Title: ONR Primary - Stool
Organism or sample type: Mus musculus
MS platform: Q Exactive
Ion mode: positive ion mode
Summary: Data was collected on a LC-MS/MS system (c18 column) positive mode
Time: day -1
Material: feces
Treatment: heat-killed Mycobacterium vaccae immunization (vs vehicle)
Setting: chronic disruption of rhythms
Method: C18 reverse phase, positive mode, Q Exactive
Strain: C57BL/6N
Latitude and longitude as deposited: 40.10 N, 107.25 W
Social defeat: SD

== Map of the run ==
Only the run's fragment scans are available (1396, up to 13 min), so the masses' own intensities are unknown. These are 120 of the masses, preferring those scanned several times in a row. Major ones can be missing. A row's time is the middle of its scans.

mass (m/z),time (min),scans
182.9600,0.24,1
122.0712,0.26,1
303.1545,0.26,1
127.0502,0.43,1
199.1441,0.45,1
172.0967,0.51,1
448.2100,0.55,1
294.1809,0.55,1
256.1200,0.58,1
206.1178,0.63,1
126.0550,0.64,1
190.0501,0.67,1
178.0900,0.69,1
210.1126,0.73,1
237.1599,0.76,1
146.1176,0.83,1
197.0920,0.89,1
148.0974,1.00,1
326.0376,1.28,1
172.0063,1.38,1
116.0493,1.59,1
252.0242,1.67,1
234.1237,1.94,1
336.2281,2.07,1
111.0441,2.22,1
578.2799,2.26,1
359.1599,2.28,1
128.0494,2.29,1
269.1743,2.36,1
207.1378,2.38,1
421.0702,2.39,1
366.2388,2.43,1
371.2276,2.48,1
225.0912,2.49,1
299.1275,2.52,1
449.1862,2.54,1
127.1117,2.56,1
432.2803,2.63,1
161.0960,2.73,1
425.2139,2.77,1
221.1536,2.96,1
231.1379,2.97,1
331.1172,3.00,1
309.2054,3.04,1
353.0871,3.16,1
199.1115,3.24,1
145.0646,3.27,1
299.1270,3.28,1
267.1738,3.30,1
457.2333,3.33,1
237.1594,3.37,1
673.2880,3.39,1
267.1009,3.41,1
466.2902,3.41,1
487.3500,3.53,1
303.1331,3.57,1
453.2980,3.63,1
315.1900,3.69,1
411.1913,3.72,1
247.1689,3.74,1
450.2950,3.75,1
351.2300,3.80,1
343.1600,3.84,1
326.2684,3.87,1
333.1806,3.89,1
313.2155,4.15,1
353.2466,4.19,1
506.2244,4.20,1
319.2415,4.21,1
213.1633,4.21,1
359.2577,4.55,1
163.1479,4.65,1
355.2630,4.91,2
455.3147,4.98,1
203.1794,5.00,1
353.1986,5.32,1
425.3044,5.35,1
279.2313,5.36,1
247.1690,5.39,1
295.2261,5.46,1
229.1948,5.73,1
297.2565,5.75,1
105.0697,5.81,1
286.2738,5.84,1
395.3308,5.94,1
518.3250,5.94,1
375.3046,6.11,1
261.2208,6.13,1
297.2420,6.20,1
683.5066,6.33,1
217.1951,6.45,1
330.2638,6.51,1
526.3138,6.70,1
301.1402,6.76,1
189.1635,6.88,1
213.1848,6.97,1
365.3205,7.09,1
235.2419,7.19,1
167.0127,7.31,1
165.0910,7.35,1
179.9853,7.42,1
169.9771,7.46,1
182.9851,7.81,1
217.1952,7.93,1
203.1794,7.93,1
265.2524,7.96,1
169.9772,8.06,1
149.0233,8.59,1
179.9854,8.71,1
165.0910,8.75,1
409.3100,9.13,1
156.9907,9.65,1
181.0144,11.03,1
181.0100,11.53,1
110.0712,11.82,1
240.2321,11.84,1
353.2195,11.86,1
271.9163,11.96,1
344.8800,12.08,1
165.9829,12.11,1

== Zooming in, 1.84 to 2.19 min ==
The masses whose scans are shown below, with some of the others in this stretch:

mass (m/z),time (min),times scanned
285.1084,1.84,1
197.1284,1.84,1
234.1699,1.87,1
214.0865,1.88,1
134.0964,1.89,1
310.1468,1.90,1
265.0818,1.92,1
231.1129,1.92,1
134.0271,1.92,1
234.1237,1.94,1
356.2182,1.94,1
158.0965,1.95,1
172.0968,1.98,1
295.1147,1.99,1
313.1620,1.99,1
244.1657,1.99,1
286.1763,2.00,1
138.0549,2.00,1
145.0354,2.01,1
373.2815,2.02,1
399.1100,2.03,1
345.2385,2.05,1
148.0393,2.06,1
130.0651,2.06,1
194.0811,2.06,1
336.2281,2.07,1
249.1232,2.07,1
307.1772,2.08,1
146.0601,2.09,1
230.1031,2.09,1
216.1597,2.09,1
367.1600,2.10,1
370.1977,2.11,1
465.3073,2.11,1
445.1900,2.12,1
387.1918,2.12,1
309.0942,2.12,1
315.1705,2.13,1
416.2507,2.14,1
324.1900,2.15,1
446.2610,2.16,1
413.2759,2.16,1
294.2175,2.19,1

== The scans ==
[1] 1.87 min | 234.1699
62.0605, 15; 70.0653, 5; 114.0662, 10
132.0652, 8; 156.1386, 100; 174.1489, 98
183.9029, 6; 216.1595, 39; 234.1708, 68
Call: Likely formula C11H23NO4 ([M+H]+, ion C11H24NO4+). Confidence 0.98.
Candidates for C11H23NO4 [M+H]+, with the chance of each:
- CCCCCC(O)C(CC(=O)O)NCCO (in silico): 0.10
- none of these: 0.90
Fragment ions:
- 234.1708 C11H24NO4+ precursor
- 216.1595 C11H22NO3+ loss of H2O
- 174.1489 C9H20NO2+ loss of C2H4O2
- 156.1386 C9H18NO+ loss of C2H6O3
- 132.0652 C5H10NO3+
- 70.0653 C4H8N+
- 62.0605 C2H8NO+

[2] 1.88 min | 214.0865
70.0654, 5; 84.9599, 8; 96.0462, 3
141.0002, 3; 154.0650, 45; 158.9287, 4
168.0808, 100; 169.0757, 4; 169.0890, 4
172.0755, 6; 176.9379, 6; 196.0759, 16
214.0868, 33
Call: Composition C13H12NO2+; not identified further. Confidence 0.99.
Fragment ions:
- 214.0868 C13H12NO2+ precursor
- 196.0759 C13H10NO+ loss of H2O
- 172.0755 C11H10NO+ loss of C2H2O
- 168.0808 C12H10N+ loss of CH2O2
- 154.0650 C11H8N+ loss of C2H4O2

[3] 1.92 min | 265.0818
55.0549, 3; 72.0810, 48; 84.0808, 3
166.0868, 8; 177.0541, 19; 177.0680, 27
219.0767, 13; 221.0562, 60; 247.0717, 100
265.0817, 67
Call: Tentative composition C12H13N2O5+. Confidence 0.64.
Fragment ions:
- 265.0817 C12H13N2O5+ precursor
- 247.0717 C12H11N2O4+ loss of H2O
- 221.0562 C10H9N2O4+ loss of C2H4O
- 219.0767 C11H11N2O3+ loss of CH2O2
- 177.0541 C10H9O3+ loss of C2H4N2O2
- 166.0868 C9H12NO2+ loss of C3HNO3

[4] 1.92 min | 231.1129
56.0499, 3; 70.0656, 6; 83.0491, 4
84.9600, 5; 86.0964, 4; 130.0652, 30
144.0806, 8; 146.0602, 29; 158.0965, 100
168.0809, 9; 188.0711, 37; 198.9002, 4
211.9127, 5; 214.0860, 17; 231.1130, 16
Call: Level 2: Tetrahydroharman-3-carboxylic acid | C13H14N2O2 | [M+H]+ | O=C(O)C1Cc2c([nH]c3ccccc23)C(C)N1. Belongs to Alkaloids and derivatives > Harmala alkaloids.
Fragment ions:
- 231.1130 C13H15N2O2+ precursor
- 214.0860 C13H12NO2+ loss of NH3
- 188.0711 C11H10NO2+ loss of C2H5N
- 168.0809 C12H10N+ loss of CH5NO2
- 158.0965 C11H12N+ loss of C2H3NO2
- 146.0602 C9H8NO+ loss of C4H7NO
- 144.0806 C10H10N+ loss of C3H5NO2
- 130.0652 C9H8N+ indolylmethyl (quinolinium)
- 56.0499 C3H6N+

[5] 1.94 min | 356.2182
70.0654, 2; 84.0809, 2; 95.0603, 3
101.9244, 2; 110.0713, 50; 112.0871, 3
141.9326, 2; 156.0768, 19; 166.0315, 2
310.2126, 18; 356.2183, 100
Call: Likely formula C17H29N3O5 ([M+H]+, ion C17H30N3O5+). Confidence 0.86.
Fragment ions:
- 356.2183 C17H30N3O5+ precursor
- 310.2126 C16H28N3O3+ loss of CH2O2
- 156.0768 C6H10N3O2+
- 112.0871 C5H10N3+
- 110.0713 C5H8N3+
- 95.0603 C5H7N2+
- 84.0809 C5H10N+

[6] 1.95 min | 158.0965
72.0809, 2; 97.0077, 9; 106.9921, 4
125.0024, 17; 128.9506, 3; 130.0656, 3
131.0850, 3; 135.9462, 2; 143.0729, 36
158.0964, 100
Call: Composition C11H12N+; not identified further. Possibly formed in the source. Confidence 0.95.
Fragment ions:
- 158.0964 C11H12N+ precursor
- 143.0729 C10H9N+•
- 131.0850 C10H11+ loss of HCN
- 130.0656 C9H8N+ loss of C2H4

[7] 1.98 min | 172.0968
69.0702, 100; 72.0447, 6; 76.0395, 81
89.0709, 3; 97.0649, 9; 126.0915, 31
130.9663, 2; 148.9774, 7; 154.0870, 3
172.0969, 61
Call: Composition C8H14NO3+; not identified further. Confidence 1.00. Likely class: Carboxylic acids and derivatives.
Fragment ions:
- 172.0969 C8H14NO3+ precursor
- 126.0915 C7H12NO+ loss of CH2O2
- 97.0649 C6H9O+ loss of C2H5NO2
- 76.0395 C2H6NO2+ loss of C6H8O
- 72.0447 C3H6NO+
- 69.0702 C5H9+

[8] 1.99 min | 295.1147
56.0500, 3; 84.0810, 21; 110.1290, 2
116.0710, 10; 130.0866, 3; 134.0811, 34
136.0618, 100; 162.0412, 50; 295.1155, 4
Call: Likely formula C11H14N6O4 ([M+H]+, ion C11H15N6O4+). Confidence 0.99.
Candidates for C11H14N6O4 [M+H]+, with the chance of each:
- COC(=O)C(NC(=O)Nc1ncnc2nc[nH]c12)C(C)O (in silico): 0.21
- none of these: 0.79
Fragment ions:
- 295.1155 C11H15N6O4+ precursor
- 162.0412 C6H4N5O+
- 136.0618 C5H6N5+
- 134.0811 C5H12NO3+
- 116.0710 C5H10NO2+
- 84.0810 C5H10N+

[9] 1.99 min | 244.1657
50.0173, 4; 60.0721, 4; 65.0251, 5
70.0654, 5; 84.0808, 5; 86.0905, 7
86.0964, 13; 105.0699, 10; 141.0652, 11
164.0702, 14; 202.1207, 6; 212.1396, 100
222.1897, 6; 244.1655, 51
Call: Composition C11H22N3O3+; not identified further. This scan alone may not settle the call. Confidence 0.93.
Fragment ions:
- 244.1655 C11H22N3O3+ precursor
- 212.1396 C10H18N3O2+ loss of CH4O
- 141.0652 C6H9N2O2+
- 105.0699 C8H9+
- 86.0964 C5H12N+
- 84.0808 C5H10N+
- 70.0654 C4H8N+

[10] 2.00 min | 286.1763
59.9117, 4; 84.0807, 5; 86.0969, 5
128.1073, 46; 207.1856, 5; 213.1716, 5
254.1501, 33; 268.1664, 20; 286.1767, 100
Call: Composition C13H24N3O4+; not identified further. Confidence 0.98.
Fragment ions:
- 286.1767 C13H24N3O4+ precursor
- 268.1664 C13H22N3O3+ loss of H2O
- 254.1501 C12H20N3O3+ loss of CH4O
- 128.1073 C7H14NO+
- 86.0969 C5H12N+
- 84.0807 C5H10N+

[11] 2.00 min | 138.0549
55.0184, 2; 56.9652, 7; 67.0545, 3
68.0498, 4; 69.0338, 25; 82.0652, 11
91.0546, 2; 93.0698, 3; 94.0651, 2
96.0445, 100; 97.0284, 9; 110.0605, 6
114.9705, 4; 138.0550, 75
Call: Composition C7H8NO2+; not identified further. Confidence 1.00.
Fragment ions:
- 138.0550 C7H8NO2+ precursor
- 110.0605 C6H8NO+ loss of CO
- 97.0284 C5H5O2+ loss of C2H3N
- 96.0445 C5H6NO+ loss of C2H2O
- 82.0652 C5H8N+ loss of C2O2
- 69.0338 C4H5O+ loss of C3H3NO

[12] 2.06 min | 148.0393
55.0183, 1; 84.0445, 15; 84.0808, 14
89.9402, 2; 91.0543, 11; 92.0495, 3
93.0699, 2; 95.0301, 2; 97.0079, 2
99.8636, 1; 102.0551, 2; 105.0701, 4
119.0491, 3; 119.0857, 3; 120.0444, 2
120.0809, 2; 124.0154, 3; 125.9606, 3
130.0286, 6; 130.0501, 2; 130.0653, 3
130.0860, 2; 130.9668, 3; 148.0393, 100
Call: Composition C8H6NO2+; not identified further.

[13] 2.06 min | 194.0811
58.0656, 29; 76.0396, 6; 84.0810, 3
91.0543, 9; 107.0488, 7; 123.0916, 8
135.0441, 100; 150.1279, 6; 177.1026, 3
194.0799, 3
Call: Composition C10H12NO3+; not identified further. Confidence 0.99.
Candidates for C10H11NO3 [M+H]+, with the chance of each:
- Phenylacetylglycine, O=C(O)CNC(=O)Cc1ccccc1: 0.17
- none of these: 0.83
Fragment ions:
- 194.0799 C10H12NO3+ precursor
- 135.0441 C8H7O2+ loss of C2H5NO
- 107.0488 C7H7O+ loss of C3H5NO2
- 91.0543 C7H7+
- 76.0396 C2H6NO2+
- 58.0656 C3H8N+

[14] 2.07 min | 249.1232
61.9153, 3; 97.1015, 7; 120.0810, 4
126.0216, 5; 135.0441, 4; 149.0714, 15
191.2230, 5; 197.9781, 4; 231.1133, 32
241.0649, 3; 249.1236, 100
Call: Tentative composition C13H17N2O3+. Confidence 0.71.
Fragment ions:
- 249.1236 C13H17N2O3+ precursor
- 231.1133 C13H15N2O2+ loss of H2O
- 149.0714 C8H9N2O+
- 135.0441 C8H7O2+
- 120.0810 C8H10N+
- 97.1015 C7H13+

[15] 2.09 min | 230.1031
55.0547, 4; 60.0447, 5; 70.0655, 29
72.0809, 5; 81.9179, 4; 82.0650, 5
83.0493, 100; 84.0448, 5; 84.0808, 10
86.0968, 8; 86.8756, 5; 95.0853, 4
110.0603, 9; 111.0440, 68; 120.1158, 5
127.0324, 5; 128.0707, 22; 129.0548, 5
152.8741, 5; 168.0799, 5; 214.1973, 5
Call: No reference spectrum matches. Candidate ion formulas, none certain: C10H16NO5+, score 0.28. By mass alone: 129.0548 C6H9O3+, 128.0707 C6H10NO2+, 111.0440 C6H7O2+, 110.0603 C6H8NO+, 86.0968 C5H12N+, 84.0808 C5H10N+, 84.0448 C4H6NO+, 83.0493 C5H7O+, 72.0809 C4H10N+, 70.0655 C4H8N+, 60.0447 C2H6NO+. Often a marker: 70.0655 (proline immonium); isomers are possible.

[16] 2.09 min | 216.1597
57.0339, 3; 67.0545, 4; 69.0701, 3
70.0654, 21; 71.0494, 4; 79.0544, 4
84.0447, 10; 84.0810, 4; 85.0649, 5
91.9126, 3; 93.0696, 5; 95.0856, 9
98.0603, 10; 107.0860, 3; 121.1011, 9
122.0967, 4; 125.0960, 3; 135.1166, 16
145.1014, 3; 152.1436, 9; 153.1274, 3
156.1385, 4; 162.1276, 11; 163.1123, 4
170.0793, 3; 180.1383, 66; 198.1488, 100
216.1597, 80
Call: Level 3: related to the [M+H]+ ion of swainsonine, OC1CN2CCCC(O)C2C1O, with +C3H6 (+42.0470 Da). Likely C11H21NO3, observed as [M+H]+. The formula is firmer than the structure.
Fragment ions:
- 216.1597 C11H22NO3+ precursor
- 198.1488 C11H20NO2+ loss of H2O
- 180.1383 C11H18NO+ loss of 2 H2O
- 162.1276 C11H16N+ loss of 3 H2O
- 152.1436 C10H18N+ loss of CH2O2 + H2O
- 135.1166 C10H15+
- 121.1011 C9H13+
- 93.0696 C7H9+
- 84.0810 C5H10N+
- 79.0544 C6H7+
- 71.0494 C4H7O+
- 70.0654 C4H8N+
- 69.0701 C5H9+
- 67.0545 C5H7+

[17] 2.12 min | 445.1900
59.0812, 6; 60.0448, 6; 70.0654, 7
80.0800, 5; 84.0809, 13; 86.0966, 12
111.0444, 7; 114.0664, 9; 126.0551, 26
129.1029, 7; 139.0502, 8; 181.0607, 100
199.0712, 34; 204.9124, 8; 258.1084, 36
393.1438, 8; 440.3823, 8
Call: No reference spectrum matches. Candidate ion formulas, none certain: C22H29N4O4S+, score 0.58. Top candidate: [M+H]+ of C22H28N4O4S. Under C22H29N4O4S+: assigned ions: 199.0712 C8H11N2O4+, 181.0607 C8H9N2O3+, 139.0502 C6H7N2O2+, 129.1029 C6H13N2O+, 126.0551 C6H8NO2+, 114.0664 C4H8N3O+, 111.0444 C6H7O2+, 86.0966 C5H12N+, 84.0809 C5H10N+, 70.0654 C4H8N+, 60.0448 C2H6NO+.

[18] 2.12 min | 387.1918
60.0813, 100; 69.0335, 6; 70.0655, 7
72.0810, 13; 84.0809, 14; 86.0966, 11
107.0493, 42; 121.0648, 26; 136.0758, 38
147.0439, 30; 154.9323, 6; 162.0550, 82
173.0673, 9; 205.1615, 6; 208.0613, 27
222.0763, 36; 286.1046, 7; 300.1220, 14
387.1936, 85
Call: Likely formula C21H27N2O5 ([M]+, ion C21H27N2O5+). Confidence 0.91. Likely class: Carboxylic acids and derivatives.
Candidates for C21H27N2O5 [M]+, with the chance of each:
- C[N+](C)(C)C(Cc1ccc(O)cc1)C(=O)NC(Cc1ccc(O)cc1)C(=O)O (in silico): 0.22
- none of these: 0.78
Fragment ions:
- 387.1936 C21H27N2O5+ precursor
- 300.1220 C17H18NO4+ loss of C4H9NO
- 222.0763 C11H12NO4+
- 208.0613 C10H10NO4+
- 162.0550 C9H8NO2+
- 147.0439 C9H7O2+
- 136.0758 C8H10NO+
- 121.0648 C8H9O+
- 107.0493 C7H7O+
- 86.0966 C5H12N+
- 84.0809 C5H10N+
- 72.0810 C4H10N+
- 70.0655 C4H8N+
- 69.0335 C4H5O+
- 60.0813 C3H10N+

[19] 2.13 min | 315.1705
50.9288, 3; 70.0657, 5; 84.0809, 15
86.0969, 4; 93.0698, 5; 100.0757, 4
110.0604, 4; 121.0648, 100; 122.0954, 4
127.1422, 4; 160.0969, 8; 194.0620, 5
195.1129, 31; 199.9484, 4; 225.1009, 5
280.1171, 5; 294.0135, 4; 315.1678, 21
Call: Composition C18H23N2O3+; not identified further. Confidence 0.97.
Fragment ions:
- 315.1678 C18H23N2O3+ precursor
- 195.1129 C10H15N2O2+
- 160.0969 C7H14NO3+
- 121.0648 C8H9O+
- 93.0698 C7H9+
- 86.0969 C5H12N+
- 84.0809 C5H10N+
- 70.0657 C4H8N+

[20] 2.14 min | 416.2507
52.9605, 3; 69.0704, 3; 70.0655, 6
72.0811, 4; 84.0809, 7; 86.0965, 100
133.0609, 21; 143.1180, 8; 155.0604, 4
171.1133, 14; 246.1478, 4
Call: Likely formula C18H33N5O6 ([M+H]+, ion C18H34N5O6+). Confidence 0.95.
Fragment ions:
- 171.1133 C8H15N2O2+
- 143.1180 C7H15N2O+
- 133.0609 C4H9N2O3+
- 86.0965 C5H12N+
- 84.0809 C5H10N+
- 70.0655 C4H8N+

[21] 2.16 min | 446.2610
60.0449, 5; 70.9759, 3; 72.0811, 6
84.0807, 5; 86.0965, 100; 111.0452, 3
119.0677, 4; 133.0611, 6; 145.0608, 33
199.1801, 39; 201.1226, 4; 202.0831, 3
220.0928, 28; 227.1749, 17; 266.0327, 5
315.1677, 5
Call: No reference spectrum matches. Candidate ion formulas, none certain: C19H36N5O7+, score 0.17. By mass alone: 145.0608 C5H9N2O3+, 86.0965 C5H12N+, 84.0807 C5H10N+, 72.0811 C4H10N+. Often a marker: 86.0965 (leucine or isoleucine immonium); isomers are possible.

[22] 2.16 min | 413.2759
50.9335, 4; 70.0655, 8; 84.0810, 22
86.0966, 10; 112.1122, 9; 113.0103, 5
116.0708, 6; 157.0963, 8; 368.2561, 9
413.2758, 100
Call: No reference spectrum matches. Candidate ion formulas, none certain: C20H37N4O5+, score 0.47. Precursor loses CH3NO to 368.2561. By mass alone: 116.0708 C5H10NO2+, 112.1122 C7H14N+, 86.0966 C5H12N+, 84.0810 C5H10N+, 70.0655 C4H8N+. Often a marker: 86.0966 (leucine or isoleucine immonium), 84.0810 (lysine or pipecolate immonium), 70.0655 (proline immonium); isomers are possible.

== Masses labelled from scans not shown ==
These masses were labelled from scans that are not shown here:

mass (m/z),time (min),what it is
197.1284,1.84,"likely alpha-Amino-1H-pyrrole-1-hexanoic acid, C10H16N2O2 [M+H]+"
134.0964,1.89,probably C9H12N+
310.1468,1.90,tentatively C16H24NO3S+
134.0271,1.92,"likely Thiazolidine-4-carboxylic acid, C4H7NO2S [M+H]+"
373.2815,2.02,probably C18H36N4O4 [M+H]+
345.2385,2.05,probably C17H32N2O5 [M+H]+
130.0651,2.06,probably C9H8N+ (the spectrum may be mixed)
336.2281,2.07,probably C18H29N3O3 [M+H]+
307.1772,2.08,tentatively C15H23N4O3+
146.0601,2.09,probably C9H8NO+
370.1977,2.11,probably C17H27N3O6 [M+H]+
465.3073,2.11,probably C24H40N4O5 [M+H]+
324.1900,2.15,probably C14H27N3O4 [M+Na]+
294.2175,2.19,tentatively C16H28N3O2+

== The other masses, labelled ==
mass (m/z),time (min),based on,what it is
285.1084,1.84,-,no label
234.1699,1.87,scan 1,probably C11H23NO4 [M+H]+
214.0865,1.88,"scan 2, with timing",probably [M+H-NH3]+ of the molecule that gives 231.1129 (putatively Tetrahydroharman-3-carboxylic acid)
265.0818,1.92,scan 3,tentatively C12H13N2O5+
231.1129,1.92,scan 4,"putatively Tetrahydroharman-3-carboxylic acid, C13H14N2O2 [M+H]+"
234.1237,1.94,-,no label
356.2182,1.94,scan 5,probably C17H29N3O5 [M+H]+
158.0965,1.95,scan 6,C11H12N+
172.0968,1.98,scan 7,C8H14NO3+
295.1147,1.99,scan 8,probably C11H14N6O4 [M+H]+
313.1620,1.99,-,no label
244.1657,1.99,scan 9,probably C11H22N3O3+
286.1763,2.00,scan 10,C13H24N3O4+
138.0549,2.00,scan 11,C7H8NO2+
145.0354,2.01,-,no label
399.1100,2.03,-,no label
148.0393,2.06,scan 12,probably C8H6NO2+
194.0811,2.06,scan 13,C10H12NO3+
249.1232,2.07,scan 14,tentatively C13H17N2O3+
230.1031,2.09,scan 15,no label
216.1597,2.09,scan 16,probably C11H21NO3 [M+H]+
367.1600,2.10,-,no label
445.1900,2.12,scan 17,no label
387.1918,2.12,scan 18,probably C21H27N2O5 [M]+
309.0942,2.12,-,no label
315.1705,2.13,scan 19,C18H23N2O3+
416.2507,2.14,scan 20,probably C18H33N5O6 [M+H]+
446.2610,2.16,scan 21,no label
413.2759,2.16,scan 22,no label

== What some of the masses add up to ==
- At 1.92 min, 2 masses probably come from one molecule, putatively Tetrahydroharman-3-carboxylic acid (C13H14N2O2): 231.1129 [M+H]+ and 214.0865 [M+H-NH3]+.